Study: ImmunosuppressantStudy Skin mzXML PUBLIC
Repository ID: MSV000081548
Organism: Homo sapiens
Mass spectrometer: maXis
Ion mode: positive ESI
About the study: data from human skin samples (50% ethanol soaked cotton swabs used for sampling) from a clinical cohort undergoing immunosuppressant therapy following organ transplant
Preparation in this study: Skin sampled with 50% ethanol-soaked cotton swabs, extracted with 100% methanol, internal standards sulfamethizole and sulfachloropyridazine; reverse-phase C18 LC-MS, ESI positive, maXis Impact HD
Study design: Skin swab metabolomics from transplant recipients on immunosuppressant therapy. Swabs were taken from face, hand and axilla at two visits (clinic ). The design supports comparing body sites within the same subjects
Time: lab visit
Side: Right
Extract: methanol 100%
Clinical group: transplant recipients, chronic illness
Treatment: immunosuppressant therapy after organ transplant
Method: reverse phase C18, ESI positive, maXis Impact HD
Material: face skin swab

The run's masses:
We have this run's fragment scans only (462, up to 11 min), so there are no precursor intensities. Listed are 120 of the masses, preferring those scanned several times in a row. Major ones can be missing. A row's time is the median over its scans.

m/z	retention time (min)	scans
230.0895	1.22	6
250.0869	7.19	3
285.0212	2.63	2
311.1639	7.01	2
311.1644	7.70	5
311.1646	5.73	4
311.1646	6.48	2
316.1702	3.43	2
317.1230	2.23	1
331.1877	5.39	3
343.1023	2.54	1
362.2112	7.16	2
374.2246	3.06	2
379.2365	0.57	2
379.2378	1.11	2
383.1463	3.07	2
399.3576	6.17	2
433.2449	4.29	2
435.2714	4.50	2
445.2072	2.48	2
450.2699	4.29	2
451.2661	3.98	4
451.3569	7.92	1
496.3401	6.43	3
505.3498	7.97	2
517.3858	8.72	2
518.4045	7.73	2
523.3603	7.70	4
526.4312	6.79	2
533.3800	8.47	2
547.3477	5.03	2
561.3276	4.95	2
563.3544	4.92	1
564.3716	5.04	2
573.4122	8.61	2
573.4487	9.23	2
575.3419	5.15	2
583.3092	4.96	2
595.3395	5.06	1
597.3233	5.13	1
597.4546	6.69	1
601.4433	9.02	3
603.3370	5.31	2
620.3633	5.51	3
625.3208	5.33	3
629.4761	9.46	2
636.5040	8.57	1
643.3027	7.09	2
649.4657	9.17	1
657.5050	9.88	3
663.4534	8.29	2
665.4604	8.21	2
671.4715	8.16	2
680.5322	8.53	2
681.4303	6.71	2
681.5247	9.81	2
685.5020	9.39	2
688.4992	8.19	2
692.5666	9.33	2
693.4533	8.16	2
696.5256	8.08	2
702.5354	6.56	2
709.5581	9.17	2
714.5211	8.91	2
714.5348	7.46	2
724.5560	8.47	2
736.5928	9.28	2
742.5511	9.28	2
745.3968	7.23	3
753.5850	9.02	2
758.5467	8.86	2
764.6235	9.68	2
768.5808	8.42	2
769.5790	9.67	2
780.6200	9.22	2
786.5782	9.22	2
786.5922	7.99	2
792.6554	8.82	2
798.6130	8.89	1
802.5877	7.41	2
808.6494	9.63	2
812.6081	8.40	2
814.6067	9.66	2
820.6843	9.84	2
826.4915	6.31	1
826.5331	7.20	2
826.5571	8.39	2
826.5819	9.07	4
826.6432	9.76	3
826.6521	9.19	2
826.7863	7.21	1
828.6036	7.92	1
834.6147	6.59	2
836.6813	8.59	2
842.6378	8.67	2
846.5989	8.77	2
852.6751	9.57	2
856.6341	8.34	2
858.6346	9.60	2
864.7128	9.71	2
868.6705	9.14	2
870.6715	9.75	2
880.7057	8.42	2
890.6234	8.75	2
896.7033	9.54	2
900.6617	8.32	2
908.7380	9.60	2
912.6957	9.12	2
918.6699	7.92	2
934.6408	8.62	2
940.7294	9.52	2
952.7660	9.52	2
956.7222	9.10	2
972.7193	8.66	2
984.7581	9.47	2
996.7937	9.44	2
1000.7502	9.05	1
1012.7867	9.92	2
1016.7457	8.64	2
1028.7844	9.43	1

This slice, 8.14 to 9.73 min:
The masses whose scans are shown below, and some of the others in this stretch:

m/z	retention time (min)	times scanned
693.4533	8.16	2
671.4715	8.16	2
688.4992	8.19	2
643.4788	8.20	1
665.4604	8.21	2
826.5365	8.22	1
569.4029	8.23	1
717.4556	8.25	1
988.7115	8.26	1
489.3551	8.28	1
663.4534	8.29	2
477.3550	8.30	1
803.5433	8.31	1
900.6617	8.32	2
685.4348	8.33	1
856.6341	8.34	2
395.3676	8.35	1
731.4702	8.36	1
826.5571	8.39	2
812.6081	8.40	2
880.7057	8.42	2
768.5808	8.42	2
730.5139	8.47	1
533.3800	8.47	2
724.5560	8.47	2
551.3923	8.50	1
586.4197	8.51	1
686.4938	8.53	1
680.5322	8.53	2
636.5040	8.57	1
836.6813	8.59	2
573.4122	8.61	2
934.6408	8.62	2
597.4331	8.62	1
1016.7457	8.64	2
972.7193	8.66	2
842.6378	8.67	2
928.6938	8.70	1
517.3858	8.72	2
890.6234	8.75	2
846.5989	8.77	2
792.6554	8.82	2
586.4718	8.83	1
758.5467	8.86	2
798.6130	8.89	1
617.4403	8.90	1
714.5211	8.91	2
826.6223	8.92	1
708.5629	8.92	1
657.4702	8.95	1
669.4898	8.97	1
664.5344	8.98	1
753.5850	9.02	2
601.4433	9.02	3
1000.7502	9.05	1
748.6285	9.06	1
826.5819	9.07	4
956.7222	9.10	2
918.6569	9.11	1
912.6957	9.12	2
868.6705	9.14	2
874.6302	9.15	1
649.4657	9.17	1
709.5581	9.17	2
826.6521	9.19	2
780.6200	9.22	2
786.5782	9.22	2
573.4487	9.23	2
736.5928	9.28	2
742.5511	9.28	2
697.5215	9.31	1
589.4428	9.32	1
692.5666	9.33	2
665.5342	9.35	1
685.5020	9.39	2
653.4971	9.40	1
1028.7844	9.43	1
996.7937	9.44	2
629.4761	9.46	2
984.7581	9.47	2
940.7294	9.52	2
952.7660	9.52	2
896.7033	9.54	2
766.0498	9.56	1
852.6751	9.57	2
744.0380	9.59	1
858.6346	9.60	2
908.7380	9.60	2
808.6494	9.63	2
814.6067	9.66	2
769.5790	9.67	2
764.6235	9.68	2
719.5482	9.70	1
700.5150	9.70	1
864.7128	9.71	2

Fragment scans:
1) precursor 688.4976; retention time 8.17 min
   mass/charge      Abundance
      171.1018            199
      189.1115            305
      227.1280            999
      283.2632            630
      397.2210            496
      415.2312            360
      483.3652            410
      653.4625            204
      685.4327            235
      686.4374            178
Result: Best ion formula, uncertain: C37H70NO10+.
Peaks: 171.1018 C9H15O3+; 189.1115 C9H17O4+; 227.1280 C12H19O4+; 415.2312 C21H35O8+; 483.3652 C28H51O6+; 653.4625 C37H65O9+ (loss of H2O + NH3)

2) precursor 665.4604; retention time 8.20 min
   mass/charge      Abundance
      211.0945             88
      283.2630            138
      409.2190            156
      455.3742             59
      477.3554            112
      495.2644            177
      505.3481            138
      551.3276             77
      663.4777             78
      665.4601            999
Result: Composition C36H66NaO9+; not identified further.
Peaks: 211.0945 C9H16NaO4+; 409.2190 C20H34NaO7+; 455.3742 C27H51O5+; 505.3481 C28H50NaO6+; 665.4601 C36H66NaO9+ (precursor)

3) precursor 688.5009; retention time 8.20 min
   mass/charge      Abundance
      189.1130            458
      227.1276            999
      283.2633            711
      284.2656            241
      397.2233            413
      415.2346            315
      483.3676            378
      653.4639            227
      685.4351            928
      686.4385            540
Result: Best ion formula, uncertain: C37H70NO10+.
Peaks: 189.1130 C9H17O4+; 227.1276 C12H19O4+; 415.2346 C21H35O8+; 483.3676 C28H51O6+; 653.4639 C37H65O9+ (loss of H2O + NH3)

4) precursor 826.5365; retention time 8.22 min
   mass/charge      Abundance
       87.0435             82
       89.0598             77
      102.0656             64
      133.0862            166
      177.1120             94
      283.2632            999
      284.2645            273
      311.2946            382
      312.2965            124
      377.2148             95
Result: Best ion formula, uncertain: C44H76NO13+. This scan alone may not settle the call.
Peaks: 87.0435 C4H7O2+; 311.2946 C20H39O2+; 377.2148 C18H33O8+

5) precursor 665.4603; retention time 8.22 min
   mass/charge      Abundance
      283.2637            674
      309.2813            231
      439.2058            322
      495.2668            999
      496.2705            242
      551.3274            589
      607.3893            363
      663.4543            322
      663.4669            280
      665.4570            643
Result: Composition C36H66NaO9+; not identified further. This scan alone may not settle the call. Some main peaks are unassigned, so the spectrum may be mixed.

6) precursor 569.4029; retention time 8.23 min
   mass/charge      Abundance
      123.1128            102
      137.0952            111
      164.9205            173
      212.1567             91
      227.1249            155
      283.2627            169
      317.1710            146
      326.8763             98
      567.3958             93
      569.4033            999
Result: Composition C30H58NaO8+; not identified further. Another ion of the same compound would help confirm this.

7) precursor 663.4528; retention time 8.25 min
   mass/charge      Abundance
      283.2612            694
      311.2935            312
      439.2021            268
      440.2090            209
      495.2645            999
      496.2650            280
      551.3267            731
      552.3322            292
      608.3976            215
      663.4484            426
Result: Tentatively Tris(2,4-di-tert-butylphenyl)phosphate, CC(C)(C)c1ccc(OP(=O)(Oc2ccc(C(C)(C)C)cc2C(C)(C)C)Oc2ccc(C(C)(C)C)cc2C(C)(C)C)c(C(C)(C)C)c1 (C42H63O4P, [M+H]+). Class: Organic phosphoric acids and derivatives.
Peaks: 439.2021 C26H32O4P+; 440.2090 C26H33O4P+•; 495.2645 C30H40O4P+; 551.3267 C34H48O4P+; 608.3976 C38H57O4P+•; 663.4484 C42H64O4P+ (precursor)
Possible structures for C42H63O4P [M+H]+ (probability): Tris(2,4-di-tert-butylphenyl)phosphate, CC(C)(C)c1ccc(OP(=O)(Oc2ccc(C(C)(C)C)cc2C(C)(C)C)Oc2ccc(C(C)(C)C)cc2C(C)(C)C)c(C(C)(C)C)c1 (0.53); tris(3,5-ditert-butylphenyl) phosphate, CC(C)(C)c1cc(OP(=O)(Oc2cc(C(C)(C)C)cc(C(C)(C)C)c2)Oc2cc(C(C)(C)C)cc(C(C)(C)C)c2)cc(C(C)(C)C)c1 (0.13); tris(2,5-ditert-butylphenyl) phosphate, CC(C)(C)c1ccc(C(C)(C)C)c(OP(=O)(Oc2cc(C(C)(C)C)ccc2C(C)(C)C)Oc2cc(C(C)(C)C)ccc2C(C)(C)C)c1 (0.04); none of these (0.30)

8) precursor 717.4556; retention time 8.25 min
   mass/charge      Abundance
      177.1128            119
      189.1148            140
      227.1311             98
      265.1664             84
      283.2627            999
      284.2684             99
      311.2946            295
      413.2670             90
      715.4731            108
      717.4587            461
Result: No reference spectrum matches. No formula scored well.

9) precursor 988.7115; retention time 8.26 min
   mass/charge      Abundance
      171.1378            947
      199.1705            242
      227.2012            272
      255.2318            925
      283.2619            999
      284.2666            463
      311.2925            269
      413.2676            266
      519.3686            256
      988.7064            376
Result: Likely formula C50H98O17 ([M+NH4]+, ion C50H102NO17+). This scan alone may not settle the call.
Peaks: 171.1378 C10H19O2+; 199.1705 C12H23O2+; 227.2012 C14H27O2+; 255.2318 C16H31O2+; 311.2925 C20H39O2+; 413.2676 C26H37O4+; 519.3686 C31H51O6+; 988.7064 C50H102NO17+ (precursor)
Possible structures for C50H98O17 [M+NH4]+ (probability): CCCCCCCCCCCC(=O)OCCOCCOCCOCCOCCOCCOCCOCCOCCOCCOCCOCCOCCOCCOC(=O)CCCCCCCCC (in silico) (0.10); none of these (0.90)

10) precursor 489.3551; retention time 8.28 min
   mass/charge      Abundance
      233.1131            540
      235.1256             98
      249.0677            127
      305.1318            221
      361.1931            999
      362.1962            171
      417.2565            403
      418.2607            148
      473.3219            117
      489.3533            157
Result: Best ion formula, uncertain: C28H50NaO5+. Some main peaks are unassigned, so the spectrum may be mixed.

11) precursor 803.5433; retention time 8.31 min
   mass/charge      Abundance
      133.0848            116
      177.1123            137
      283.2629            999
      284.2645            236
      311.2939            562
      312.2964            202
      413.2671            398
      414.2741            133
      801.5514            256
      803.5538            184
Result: Composition C48H76NaO8+; not identified further. This scan alone may not settle the call.
Peaks: 311.2939 C20H39O2+

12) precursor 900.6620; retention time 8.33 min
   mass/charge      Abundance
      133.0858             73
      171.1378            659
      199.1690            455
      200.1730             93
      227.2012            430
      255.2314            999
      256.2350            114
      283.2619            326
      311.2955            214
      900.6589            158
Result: Likely formula C46H90O15 ([M+NH4]+, ion C46H94NO15+).
Peaks: 133.0858 C6H13O3+; 171.1378 C10H19O2+; 199.1690 C12H23O2+; 227.2012 C14H27O2+; 255.2314 C16H31O2+; 311.2955 C20H39O2+; 900.6589 C46H94NO15+ (precursor)
Possible structures for C46H90O15 [M+NH4]+ (probability): CCCCCCCCCCCCCC(=O)OCCOCCOCCOCCOCCOCCOCCOCCOCCOCCOCCOCCOC(=O)CCCCCCC (in silico) (0.22); none of these (0.78)

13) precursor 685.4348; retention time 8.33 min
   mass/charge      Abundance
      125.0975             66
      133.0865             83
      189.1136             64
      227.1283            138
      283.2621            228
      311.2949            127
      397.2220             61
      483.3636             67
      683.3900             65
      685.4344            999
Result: Elutes with scan 7, and the two masses fit one molecule, C42H63O4P, as [M+H]+ there and [M+Na]+ here. From this scan alone: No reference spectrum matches. No formula scored well. Fragments with one fitting formula: 133.0865 C6H13O3+. Commonly read as 133.0865 (polyethylene glycol unit), though other structures fit.

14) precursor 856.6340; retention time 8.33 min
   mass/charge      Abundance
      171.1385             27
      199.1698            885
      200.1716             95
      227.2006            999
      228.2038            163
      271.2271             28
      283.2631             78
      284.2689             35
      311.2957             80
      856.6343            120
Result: Likely CCCCCCCCCCCC(=O)OCCOCCOCCOCCOCCOCCOCCOCCOCCOCCOCCOC(=O)CCCCCCCCC or a close isomer (C44H86O14, [M+NH4]+).
Peaks: 199.1698 C12H23O2+; 227.2006 C14H27O2+; 311.2957 C20H39O2+; 856.6343 C44H90NO14+ (precursor)

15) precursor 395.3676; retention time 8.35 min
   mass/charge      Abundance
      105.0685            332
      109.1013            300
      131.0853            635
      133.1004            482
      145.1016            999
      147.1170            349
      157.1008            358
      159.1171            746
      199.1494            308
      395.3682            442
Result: Best ion formula, uncertain: C29H47+. Class: Steroids and steroid derivatives.
Peaks: 109.1013 C8H13+; 131.0853 C10H11+; 133.1004 C10H13+; 145.1016 C11H13+; 147.1170 C11H15+; 157.1008 C12H13+; 159.1171 C12H15+; 199.1494 C15H19+; 395.3682 C29H47+ (precursor)
Possible structures (probability): Ikshusterol, CCC(CCC(C)C1CCC2C3C(O)C=C4CC(O)CCC4(C)C3CCC12C)C(C)C as [M+H-2H2O]+ (0.19); Stigmast-4-ene-3,6-diol, CCC(CCC(C)C1CCC2C3CC(O)C4=CC(O)CCC4(C)C3CCC12C)C(C)C as [M+H-2H2O]+ (0.04); CCC(CCC(C)C1CCC2C3C=CC4=CC=CCC4(C)C3CCC12C)C(C)C as [M+H]+ (0.04); none of these (0.73)

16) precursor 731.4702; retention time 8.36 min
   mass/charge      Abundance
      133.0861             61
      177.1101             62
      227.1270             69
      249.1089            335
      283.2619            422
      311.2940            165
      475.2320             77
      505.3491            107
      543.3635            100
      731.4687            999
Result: Best ion formula, uncertain: C40H68NaO10+.
Peaks: 227.1270 C12H19O4+; 249.1089 C12H18NaO4+; 311.2940 C20H39O2+; 475.2320 C24H36NaO8+; 543.3635 C31H52NaO6+; 731.4687 C40H68NaO10+ (precursor)

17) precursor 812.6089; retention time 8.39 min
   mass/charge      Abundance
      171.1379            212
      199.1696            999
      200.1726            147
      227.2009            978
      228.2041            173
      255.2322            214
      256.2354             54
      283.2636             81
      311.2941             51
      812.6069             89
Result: Likely CCCCCCCCCCCC(=O)OCCOCCOCCOCCOCCOCCOCCOCCOCCOCCOC(=O)CCCCCCCCC or a close isomer (C42H82O13, [M+NH4]+). Class: Glycerolipids.
Peaks: 171.1379 C10H19O2+; 199.1696 C12H23O2+; 227.2009 C14H27O2+; 255.2322 C16H31O2+; 311.2941 C20H39O2+; 812.6069 C42H86NO13+ (precursor)

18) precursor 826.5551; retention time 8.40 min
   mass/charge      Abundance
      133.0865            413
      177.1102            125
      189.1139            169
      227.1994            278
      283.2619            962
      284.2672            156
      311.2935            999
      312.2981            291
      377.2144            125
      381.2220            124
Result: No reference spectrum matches. No formula scored well. Fragments with one fitting formula: 133.0865 C6H13O3+. Commonly read as 133.0865 (polyethylene glycol unit), though other structures fit.

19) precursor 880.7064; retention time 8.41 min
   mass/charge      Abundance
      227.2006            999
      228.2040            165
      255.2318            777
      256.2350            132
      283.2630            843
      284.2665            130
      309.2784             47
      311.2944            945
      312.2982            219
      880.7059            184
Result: Likely CCCCCCCCCCCCCCCCCC(=O)OCCOCCOCCOCCOCCOCCOCCOCCOCCOC(=O)CCCCCCCCCCC or a close isomer (C48H94O12, [M+NH4]+). Class: Glycerolipids.
Peaks: 227.2006 C14H27O2+; 255.2318 C16H31O2+; 309.2784 C20H37O2+; 311.2944 C20H39O2+; 880.7059 C48H98NO12+ (precursor)

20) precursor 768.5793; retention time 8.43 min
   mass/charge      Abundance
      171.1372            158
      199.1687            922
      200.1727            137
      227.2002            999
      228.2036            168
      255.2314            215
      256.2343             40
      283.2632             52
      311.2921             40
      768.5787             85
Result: Likely CCCCCCCCCCCC(=O)OCCOCCOCCOCCOCCOCCOCCOCCOCCOC(=O)CCCCCCCCC or a close isomer (C40H78O12, [M+NH4]+). Class: Glycerolipids.
Peaks: 171.1372 C10H19O2+; 199.1687 C12H23O2+; 227.2002 C14H27O2+; 255.2314 C16H31O2+; 768.5787 C40H82NO12+ (precursor)

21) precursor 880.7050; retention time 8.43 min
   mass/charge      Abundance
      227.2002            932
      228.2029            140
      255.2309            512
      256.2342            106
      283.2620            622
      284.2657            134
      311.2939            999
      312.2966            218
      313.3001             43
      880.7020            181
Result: Likely CCCCCCCCCCCCCCCCCC(=O)OCCOCCOCCOCCOCCOCCOCCOCCOCCOC(=O)CCCCCCCCCCC or a close isomer (C48H94O12, [M+NH4]+).
Peaks: 227.2002 C14H27O2+; 255.2309 C16H31O2+; 311.2939 C20H39O2+; 880.7020 C48H98NO12+ (precursor)

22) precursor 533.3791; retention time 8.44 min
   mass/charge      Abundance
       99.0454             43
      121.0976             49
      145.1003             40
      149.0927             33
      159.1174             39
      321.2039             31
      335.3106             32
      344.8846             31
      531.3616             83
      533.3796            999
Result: Best ion formula, uncertain: C30H54NaO6+. Another ion of the same compound would help confirm this.

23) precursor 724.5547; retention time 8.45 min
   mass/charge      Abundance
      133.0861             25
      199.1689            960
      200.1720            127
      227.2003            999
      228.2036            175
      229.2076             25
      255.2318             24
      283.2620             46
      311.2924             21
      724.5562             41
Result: Likely CCCCCCCCCCCC(=O)OCCOCCOCCOCCOCCOCCOCCOCCOC(=O)CCCCCCCCC or a close isomer (C38H74O11, [M+NH4]+). Class: Glycerolipids.
Peaks: 199.1689 C12H23O2+; 227.2003 C14H27O2+; 724.5562 C38H78NO11+ (precursor)

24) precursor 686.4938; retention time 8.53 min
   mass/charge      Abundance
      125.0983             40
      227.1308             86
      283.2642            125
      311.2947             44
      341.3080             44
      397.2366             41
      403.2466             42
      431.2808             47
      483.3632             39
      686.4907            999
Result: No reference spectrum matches. No formula scored well.

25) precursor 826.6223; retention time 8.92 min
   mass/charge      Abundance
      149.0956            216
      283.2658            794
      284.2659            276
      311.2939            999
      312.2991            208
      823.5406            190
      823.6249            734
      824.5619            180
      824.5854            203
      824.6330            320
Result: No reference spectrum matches. No formula scored well.

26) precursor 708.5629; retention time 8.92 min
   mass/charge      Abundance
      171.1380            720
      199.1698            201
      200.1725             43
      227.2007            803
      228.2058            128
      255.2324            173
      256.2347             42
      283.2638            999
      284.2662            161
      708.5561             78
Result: Likely formula C38H74O10 ([M+NH4]+, ion C38H78NO10+).
Peaks: 171.1380 C10H19O2+; 199.1698 C12H23O2+; 227.2007 C14H27O2+; 255.2324 C16H31O2+; 708.5561 C38H78NO10+ (precursor)

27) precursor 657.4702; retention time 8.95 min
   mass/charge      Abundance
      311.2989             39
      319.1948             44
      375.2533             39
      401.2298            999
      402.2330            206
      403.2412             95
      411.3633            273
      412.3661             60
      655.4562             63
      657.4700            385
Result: Likely formula C38H66O7 ([M+Na]+, ion C38H66NaO7+). This scan alone may not settle the call.
Peaks: 401.2298 C22H34NaO5+; 411.3633 C29H47O+; 657.4700 C38H66NaO7+ (precursor)

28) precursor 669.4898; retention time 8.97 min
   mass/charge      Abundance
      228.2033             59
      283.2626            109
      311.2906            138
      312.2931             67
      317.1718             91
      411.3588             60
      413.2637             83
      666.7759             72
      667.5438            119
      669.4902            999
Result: Best ion formula, uncertain: C36H70NaO9+. Another ion of the same compound would help confirm this.

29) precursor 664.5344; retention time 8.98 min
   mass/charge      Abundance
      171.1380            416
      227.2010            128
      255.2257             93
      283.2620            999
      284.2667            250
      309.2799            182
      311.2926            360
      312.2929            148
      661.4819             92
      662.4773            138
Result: Best ion formula, uncertain: C36H74NO9+.
Peaks: 171.1380 C10H19O2+; 227.2010 C14H27O2+; 309.2799 C20H37O2+; 311.2926 C20H39O2+

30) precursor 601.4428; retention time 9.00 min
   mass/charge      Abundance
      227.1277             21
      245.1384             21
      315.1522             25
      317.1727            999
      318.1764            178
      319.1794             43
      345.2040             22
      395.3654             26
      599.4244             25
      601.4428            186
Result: Best ion formula, uncertain: C37H61O6+. This scan alone may not settle the call.
Peaks: 317.1727 C19H25O4+; 601.4428 C37H61O6+ (precursor)

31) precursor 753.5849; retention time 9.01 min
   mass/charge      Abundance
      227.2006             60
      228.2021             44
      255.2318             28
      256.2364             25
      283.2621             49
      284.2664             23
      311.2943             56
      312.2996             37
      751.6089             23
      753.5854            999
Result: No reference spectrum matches. No formula scored well.

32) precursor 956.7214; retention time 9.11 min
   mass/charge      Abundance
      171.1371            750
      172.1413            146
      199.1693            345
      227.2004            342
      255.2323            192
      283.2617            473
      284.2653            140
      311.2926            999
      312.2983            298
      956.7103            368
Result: Likely formula C50H98O15 ([M+NH4]+, ion C50H102NO15+). This scan alone may not settle the call.
Peaks: 171.1371 C10H19O2+; 199.1693 C12H23O2+; 227.2004 C14H27O2+; 255.2323 C16H31O2+; 311.2926 C20H39O2+
Possible structures for C50H98O15 [M+NH4]+ (probability): CCCCCCCCCCCCCC(=O)OCCOCCOCCOCCOCCOCCOCCOCCOCCOCCOCCOCCOC(=O)CCCCCCCCCCC (in silico) (0.18); none of these (0.82)

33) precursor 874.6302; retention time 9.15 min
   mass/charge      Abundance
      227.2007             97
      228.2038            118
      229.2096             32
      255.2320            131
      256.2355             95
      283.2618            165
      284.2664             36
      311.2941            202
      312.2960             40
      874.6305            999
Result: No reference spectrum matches. No formula scored well.

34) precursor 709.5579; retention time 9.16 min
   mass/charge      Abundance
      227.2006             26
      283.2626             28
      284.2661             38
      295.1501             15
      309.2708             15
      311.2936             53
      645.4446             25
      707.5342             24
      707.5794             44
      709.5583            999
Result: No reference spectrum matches. No formula scored well.

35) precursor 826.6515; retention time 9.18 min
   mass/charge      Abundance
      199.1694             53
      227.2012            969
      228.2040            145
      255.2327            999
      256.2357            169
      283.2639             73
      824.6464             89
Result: Best ion formula, uncertain: C44H90NO12+. What was isolated is the M+2 isotope of that ion.

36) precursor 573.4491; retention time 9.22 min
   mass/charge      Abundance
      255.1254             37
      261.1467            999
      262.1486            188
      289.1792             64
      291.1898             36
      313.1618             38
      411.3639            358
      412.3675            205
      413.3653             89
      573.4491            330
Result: Best ion formula, uncertain: C36H61O5+. This scan alone may not settle the call.

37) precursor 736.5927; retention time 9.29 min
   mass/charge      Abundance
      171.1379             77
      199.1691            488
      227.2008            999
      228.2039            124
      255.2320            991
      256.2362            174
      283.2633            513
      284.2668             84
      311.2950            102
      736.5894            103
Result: Likely formula C40H78O10 ([M+NH4]+, ion C40H82NO10+). Class: Glycerolipids. This scan alone may not settle the call.
Peaks: 171.1379 C10H19O2+; 199.1691 C12H23O2+; 227.2008 C14H27O2+; 255.2320 C16H31O2+; 311.2950 C20H39O2+; 736.5894 C40H82NO10+ (precursor)
Possible structures for C40H78O10 [M+NH4]+ (probability): CCCCCCCCCCCCCC(=O)OCCOCCOCCOCCOCCOCCOCCOC(=O)CCCCCCCCCCC (in silico) (0.15); none of these (0.85)

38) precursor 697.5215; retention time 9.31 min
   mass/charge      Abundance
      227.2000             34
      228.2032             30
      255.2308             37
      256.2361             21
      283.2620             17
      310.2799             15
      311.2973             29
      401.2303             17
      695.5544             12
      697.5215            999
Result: Composition C38H74NaO9+; not identified further. Another ion of the same compound would help confirm this.

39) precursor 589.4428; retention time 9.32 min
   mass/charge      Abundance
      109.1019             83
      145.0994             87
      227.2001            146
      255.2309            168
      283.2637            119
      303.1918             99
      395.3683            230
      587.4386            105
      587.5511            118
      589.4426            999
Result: Best ion formula, uncertain: C36H61O6+. This scan alone may not settle the call.

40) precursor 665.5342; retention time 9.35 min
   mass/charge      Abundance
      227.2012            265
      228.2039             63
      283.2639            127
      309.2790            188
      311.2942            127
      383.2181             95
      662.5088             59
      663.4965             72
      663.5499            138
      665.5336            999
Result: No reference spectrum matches. No formula scored well.

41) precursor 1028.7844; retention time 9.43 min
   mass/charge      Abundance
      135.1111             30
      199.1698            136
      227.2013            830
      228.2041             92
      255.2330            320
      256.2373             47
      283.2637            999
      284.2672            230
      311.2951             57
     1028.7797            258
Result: Best ion formula, uncertain: C54H110NO16+.
Peaks: 199.1698 C12H23O2+; 227.2013 C14H27O2+; 255.2330 C16H31O2+; 311.2951 C20H39O2+; 1028.7797 C54H110NO16+ (precursor)
Possible structures for C54H106O16 [M+NH4]+ (probability): CCCCCCCCCCCCCCCC(=O)OCCOCCOCCOCCOCCOCCOCCOCCOCCOCCOCCOCCOCCOC(=O)CCCCCCCCCCC (in silico) (0.21); none of these (0.79)

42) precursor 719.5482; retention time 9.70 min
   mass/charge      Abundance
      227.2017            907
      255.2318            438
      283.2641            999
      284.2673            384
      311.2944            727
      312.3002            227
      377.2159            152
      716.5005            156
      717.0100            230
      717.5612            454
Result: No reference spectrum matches. No formula scored well.

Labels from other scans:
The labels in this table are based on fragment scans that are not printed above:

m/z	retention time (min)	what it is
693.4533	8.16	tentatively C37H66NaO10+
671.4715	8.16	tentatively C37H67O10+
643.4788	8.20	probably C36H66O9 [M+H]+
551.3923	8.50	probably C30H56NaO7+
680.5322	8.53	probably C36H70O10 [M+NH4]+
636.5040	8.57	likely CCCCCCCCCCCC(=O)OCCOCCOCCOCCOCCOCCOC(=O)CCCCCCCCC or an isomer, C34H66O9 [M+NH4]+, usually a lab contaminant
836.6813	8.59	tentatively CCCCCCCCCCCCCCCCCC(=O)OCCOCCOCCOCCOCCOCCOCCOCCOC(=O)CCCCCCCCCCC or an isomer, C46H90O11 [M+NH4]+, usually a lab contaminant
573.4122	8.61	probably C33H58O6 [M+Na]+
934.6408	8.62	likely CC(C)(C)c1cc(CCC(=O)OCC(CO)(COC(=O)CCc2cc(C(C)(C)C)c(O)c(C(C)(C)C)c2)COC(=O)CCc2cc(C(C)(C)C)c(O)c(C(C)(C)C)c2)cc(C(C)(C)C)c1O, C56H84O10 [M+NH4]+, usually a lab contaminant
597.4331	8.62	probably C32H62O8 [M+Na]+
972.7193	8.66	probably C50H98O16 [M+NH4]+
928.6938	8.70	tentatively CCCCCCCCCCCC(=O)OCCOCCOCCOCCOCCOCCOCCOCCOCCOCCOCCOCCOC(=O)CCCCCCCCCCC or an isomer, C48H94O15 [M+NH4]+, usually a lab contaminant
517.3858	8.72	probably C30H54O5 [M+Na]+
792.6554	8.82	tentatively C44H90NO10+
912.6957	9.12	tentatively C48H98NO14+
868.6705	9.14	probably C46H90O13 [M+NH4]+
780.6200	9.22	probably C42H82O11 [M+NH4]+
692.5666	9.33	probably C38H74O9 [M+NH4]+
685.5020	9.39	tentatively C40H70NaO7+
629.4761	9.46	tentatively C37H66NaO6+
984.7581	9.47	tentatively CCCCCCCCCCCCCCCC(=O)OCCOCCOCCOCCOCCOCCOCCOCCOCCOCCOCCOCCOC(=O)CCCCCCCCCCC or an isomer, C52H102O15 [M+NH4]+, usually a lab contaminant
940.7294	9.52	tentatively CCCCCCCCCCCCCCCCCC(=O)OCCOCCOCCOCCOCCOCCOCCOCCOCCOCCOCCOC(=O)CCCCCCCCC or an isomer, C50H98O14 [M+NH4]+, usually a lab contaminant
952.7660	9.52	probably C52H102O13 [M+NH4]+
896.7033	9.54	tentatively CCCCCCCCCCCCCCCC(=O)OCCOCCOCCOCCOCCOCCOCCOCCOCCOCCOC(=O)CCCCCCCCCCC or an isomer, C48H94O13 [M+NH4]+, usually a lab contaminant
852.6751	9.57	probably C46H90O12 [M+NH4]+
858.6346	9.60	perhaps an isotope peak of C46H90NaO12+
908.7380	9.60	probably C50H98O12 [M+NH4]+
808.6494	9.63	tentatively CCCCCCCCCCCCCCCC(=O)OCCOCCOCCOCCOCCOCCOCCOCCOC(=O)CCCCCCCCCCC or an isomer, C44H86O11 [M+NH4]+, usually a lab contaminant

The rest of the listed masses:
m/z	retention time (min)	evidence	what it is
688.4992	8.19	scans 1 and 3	tentatively C37H70NO10+
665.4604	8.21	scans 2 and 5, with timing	probably [M+Na]+ of the molecule that gives 643.4788 (C36H66O9)
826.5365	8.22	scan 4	tentatively C44H76NO13+
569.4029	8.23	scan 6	probably C30H58NaO8+
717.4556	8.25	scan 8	no label
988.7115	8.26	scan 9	probably C50H98O17 [M+NH4]+
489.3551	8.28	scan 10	tentatively C28H50NaO5+ (the spectrum may be mixed)
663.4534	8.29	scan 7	tentatively Tris(2,4-di-tert-butylphenyl)phosphate, C42H63O4P [M+H]+, usually a lab contaminant
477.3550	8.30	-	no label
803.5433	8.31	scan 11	probably C48H76NaO8+
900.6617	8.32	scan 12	probably C46H90O15 [M+NH4]+
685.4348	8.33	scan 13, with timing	probably [M+Na]+ of the molecule that gives 663.4534 (tentatively Tris(2,4-di-tert-butylphenyl)phosphate), usually a lab contaminant
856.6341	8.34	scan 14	likely CCCCCCCCCCCC(=O)OCCOCCOCCOCCOCCOCCOCCOCCOCCOCCOCCOC(=O)CCCCCCCCC or an isomer, C44H86O14 [M+NH4]+, usually a lab contaminant
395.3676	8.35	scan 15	tentatively C29H47+
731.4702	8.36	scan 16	tentatively C40H68NaO10+
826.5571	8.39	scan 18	no label
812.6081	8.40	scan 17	likely CCCCCCCCCCCC(=O)OCCOCCOCCOCCOCCOCCOCCOCCOCCOCCOC(=O)CCCCCCCCC or an isomer, C42H82O13 [M+NH4]+, usually a lab contaminant
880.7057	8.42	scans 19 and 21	likely CCCCCCCCCCCCCCCCCC(=O)OCCOCCOCCOCCOCCOCCOCCOCCOCCOC(=O)CCCCCCCCCCC or an isomer, C48H94O12 [M+NH4]+, usually a lab contaminant
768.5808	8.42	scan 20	likely CCCCCCCCCCCC(=O)OCCOCCOCCOCCOCCOCCOCCOCCOCCOC(=O)CCCCCCCCC or an isomer, C40H78O12 [M+NH4]+, usually a lab contaminant
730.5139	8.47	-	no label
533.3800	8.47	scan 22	tentatively C30H54NaO6+
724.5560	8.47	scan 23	likely CCCCCCCCCCCC(=O)OCCOCCOCCOCCOCCOCCOCCOCCOC(=O)CCCCCCCCC or an isomer, C38H74O11 [M+NH4]+, usually a lab contaminant
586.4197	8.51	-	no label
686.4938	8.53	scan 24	no label
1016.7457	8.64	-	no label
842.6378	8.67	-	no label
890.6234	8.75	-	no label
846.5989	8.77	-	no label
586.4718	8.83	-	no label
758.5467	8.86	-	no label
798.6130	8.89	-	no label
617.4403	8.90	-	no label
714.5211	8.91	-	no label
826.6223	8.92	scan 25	no label
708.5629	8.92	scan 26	probably C38H74O10 [M+NH4]+
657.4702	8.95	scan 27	probably C38H66O7 [M+Na]+
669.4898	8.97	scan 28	tentatively C36H70NaO9+
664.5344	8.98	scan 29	tentatively C36H74NO9+
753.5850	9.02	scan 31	no label
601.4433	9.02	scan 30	tentatively C37H61O6+
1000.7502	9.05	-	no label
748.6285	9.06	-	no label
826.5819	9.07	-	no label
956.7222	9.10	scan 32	probably C50H98O15 [M+NH4]+
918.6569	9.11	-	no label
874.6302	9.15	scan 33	no label
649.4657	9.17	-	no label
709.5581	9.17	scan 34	no label
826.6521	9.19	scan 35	perhaps an isotope peak of C44H90NO12+
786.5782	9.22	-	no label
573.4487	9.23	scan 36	tentatively C36H61O5+
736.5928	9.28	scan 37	probably C40H78O10 [M+NH4]+
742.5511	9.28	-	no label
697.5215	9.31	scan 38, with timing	probably [M+Na]+ of the molecule that gives 692.5666 (C38H74O9)
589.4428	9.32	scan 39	tentatively C36H61O6+
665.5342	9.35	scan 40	no label
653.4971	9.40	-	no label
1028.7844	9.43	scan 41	tentatively C54H110NO16+
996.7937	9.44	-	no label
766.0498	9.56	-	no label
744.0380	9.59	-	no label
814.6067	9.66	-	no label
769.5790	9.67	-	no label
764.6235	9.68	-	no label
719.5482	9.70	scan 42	no label
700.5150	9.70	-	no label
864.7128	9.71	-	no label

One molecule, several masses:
- At 8.20 min, 2 masses probably come from one molecule, C36H66O9: 643.4788 [M+H]+ and 665.4604 [M+Na]+.
- At 8.29 min, 2 masses probably come from one molecule, tentatively Tris(2,4-di-tert-butylphenyl)phosphate (C42H63O4P), usually a lab contaminant: 663.4534 [M+H]+ and 685.4348 [M+Na]+.
- At 9.33 min, 2 masses probably come from one molecule, C38H74O9: 692.5666 [M+NH4]+ and 697.5215 [M+Na]+.